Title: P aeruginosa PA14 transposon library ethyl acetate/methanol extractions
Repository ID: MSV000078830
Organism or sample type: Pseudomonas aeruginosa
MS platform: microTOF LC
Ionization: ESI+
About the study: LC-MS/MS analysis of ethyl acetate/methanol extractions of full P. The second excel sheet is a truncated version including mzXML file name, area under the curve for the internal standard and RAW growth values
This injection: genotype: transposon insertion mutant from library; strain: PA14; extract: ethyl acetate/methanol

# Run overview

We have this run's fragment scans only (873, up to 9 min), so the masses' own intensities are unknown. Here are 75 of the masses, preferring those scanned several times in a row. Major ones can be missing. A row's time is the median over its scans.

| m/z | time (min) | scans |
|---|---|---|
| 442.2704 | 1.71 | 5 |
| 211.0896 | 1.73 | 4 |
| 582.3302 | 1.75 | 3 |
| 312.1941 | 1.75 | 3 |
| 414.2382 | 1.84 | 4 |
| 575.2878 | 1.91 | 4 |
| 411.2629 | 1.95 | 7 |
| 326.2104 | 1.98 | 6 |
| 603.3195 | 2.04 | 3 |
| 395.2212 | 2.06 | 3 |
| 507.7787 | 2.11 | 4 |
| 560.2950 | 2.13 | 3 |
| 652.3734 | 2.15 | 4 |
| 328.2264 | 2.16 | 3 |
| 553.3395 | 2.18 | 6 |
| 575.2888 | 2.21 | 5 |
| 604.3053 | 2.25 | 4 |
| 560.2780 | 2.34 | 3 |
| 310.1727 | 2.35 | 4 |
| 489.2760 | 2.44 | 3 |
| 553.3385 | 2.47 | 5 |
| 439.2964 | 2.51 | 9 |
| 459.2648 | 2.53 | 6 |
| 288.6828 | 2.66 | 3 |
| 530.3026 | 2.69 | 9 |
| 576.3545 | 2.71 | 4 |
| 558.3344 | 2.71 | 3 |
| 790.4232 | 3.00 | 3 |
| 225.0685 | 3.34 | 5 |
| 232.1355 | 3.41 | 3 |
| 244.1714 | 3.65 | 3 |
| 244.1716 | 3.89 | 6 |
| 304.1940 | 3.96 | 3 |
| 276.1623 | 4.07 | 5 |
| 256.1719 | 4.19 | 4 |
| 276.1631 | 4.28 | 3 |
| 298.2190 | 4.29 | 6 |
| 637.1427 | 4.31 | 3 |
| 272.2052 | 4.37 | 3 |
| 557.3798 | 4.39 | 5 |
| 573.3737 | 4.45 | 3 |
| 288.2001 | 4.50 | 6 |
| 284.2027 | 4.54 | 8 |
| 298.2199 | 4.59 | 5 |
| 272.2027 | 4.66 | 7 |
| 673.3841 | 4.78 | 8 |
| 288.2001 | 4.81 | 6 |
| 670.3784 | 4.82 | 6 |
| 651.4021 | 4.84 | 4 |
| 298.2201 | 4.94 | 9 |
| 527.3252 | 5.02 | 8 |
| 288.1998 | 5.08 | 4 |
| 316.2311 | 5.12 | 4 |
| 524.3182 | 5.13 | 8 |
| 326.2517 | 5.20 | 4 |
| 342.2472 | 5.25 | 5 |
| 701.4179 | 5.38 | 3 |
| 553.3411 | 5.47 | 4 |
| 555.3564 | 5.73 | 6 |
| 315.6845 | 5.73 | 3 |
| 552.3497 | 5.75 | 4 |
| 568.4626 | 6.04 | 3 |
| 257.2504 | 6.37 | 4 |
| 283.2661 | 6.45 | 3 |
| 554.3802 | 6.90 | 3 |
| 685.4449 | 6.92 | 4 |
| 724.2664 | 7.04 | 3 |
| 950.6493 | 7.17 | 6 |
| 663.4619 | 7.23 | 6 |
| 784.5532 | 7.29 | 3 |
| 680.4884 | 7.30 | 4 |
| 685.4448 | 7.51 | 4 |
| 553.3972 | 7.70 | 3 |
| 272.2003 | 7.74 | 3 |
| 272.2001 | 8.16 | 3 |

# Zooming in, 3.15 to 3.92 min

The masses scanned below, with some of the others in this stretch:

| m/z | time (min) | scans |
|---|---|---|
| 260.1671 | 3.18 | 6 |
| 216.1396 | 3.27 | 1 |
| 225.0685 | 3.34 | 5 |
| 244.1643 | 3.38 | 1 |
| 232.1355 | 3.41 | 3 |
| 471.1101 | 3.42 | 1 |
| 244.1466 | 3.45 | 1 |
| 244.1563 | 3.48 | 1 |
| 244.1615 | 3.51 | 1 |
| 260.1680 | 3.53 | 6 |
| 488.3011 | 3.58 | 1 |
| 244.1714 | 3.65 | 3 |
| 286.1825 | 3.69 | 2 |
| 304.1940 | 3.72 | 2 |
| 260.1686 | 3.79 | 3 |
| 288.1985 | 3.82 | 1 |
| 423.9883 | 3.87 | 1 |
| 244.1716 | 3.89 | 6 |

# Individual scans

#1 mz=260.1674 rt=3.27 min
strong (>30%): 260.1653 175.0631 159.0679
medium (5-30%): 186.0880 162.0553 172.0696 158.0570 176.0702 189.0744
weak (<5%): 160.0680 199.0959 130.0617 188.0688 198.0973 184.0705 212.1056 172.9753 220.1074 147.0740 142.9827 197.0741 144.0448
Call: Reads as calcium adduct ion (CaC15H26N+).

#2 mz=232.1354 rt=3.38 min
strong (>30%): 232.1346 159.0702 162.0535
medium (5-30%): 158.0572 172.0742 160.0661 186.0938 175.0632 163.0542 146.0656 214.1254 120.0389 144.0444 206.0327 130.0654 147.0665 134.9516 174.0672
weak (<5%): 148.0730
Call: Best ion formula, uncertain: C14H18NO2+. A better scan would help confirm this.

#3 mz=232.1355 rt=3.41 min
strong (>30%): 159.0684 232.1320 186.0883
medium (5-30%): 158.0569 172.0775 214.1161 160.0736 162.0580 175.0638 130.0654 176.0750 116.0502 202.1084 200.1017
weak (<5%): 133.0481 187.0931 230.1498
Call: Best ion formula, uncertain: C14H18NO2+. A better scan would help confirm this.
Peak formulas, by exact mass: 116.0502 = C8H6N+ | 130.0654 = C9H8N+ | 172.0775 = C11H10NO+ (loss of C3H8O) | 232.1320 = C14H18NO2+ precursor

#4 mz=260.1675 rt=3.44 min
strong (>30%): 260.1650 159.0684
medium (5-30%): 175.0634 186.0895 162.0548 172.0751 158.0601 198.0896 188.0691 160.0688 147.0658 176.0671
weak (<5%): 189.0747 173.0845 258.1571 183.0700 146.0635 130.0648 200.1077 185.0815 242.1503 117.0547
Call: Reads as calcium adduct ion (CaC15H26N+).

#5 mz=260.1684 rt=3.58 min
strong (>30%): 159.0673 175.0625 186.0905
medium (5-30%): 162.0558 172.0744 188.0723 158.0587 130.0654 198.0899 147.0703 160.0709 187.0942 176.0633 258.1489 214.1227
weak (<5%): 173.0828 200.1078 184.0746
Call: Reads as calcium adduct ion (CaC15H26N+).

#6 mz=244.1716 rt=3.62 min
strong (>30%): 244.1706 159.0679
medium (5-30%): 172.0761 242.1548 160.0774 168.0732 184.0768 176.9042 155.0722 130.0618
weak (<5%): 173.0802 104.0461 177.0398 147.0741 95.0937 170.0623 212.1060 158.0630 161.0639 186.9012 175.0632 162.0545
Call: Best ion formula, uncertain: C16H22NO+. A better scan would help confirm this.
Peak formulas, by exact mass: 160.0774 = C10H10NO+ (loss of C6H12) | 172.0761 = C11H10NO+ (loss of C5H12) | 244.1706 = C16H22NO+ precursor

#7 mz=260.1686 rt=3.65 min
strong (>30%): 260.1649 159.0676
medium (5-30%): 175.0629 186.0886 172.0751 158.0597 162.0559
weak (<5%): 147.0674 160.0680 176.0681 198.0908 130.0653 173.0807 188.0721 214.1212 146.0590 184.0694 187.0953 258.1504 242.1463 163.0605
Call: Reads as calcium adduct ion (CaC15H26N+).

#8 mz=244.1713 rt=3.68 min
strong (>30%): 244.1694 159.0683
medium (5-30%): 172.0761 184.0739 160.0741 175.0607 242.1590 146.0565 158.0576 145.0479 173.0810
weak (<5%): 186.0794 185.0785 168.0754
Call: Best ion formula, uncertain: C16H22NO+. A better scan would help confirm this.
Peak formulas, by exact mass: 172.0761 = C11H10NO+ (loss of C5H12) | 244.1694 = C16H22NO+ precursor

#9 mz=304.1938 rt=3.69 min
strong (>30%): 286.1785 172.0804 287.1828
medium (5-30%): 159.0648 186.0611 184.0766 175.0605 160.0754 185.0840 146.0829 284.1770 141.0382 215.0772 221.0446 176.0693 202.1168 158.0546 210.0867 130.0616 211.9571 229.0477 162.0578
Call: Best ion formula, uncertain: C18H26NO3+. A better scan would help confirm this. Much of the strong signal is not assigned to this ion.

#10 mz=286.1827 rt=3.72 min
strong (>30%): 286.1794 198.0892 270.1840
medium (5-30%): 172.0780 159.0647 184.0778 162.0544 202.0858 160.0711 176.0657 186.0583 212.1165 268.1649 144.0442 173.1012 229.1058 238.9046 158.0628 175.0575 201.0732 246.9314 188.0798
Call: C18H24NO2+; most likely C18H23NO2 as [M+H]+. No structure assigned.

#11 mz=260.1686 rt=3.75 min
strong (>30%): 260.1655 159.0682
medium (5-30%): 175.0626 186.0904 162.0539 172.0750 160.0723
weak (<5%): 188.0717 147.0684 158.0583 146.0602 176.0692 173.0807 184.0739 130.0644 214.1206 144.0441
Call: Reads as calcium adduct ion (CaC15H26N+).

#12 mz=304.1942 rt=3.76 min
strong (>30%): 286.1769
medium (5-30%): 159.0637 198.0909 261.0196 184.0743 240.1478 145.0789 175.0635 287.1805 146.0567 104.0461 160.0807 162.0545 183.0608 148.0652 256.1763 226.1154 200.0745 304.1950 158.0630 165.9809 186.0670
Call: Best ion formula, uncertain: C18H26NO3+. A better scan would help confirm this. Much of the strong signal is not assigned to this ion.

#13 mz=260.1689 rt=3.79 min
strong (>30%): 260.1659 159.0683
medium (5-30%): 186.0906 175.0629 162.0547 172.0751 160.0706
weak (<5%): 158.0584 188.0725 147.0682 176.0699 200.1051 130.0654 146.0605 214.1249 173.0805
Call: Reads as calcium adduct ion (CaC15H26N+).

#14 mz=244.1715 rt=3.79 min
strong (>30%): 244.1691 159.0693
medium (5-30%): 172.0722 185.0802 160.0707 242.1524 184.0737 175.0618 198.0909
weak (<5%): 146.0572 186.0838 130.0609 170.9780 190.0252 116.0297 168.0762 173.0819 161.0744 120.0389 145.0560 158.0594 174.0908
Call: Best ion formula, uncertain: C16H22NO+. A better scan would help confirm this.

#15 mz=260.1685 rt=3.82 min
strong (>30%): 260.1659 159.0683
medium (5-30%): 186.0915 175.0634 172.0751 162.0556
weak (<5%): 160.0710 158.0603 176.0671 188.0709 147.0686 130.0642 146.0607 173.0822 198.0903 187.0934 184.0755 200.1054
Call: Reads as calcium adduct ion (CaC15H26N+).

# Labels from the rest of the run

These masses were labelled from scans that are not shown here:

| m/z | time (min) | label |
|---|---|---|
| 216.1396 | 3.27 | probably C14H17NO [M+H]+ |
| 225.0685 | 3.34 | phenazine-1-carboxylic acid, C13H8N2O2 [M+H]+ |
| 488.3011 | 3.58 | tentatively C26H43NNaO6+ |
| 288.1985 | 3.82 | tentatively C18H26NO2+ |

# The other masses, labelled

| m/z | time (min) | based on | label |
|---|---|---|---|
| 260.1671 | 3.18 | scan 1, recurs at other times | probably a calcium adduct ion (perhaps background, or a peak's tail) |
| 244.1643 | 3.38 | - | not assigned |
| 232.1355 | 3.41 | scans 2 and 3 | tentatively C14H18NO2+ |
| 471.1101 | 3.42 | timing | probably [2M+Na]+ of the molecule that gives 225.0685 (phenazine-1-carboxylic acid) |
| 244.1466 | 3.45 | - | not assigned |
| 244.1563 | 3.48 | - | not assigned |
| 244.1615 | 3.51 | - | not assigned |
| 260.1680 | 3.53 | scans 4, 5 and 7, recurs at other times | probably a calcium adduct ion (perhaps background, or a peak's tail) |
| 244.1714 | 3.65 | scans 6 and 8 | tentatively C16H22NO+ |
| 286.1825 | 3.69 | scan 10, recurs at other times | probably C18H23NO2 [M+H]+ (perhaps background, or a peak's tail) |
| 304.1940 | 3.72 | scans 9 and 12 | tentatively C18H26NO3+ (the spectrum may be mixed) |
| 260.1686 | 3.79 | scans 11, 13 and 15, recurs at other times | probably a calcium adduct ion (perhaps background, or a peak's tail) |
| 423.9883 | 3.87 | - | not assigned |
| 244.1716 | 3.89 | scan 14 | tentatively C16H22NO+ |

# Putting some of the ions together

- At 3.34 min, 2 masses probably come from one molecule, phenazine-1-carboxylic acid (C13H8N2O2): 225.0685 [M+H]+ and 471.1101 [2M+Na]+.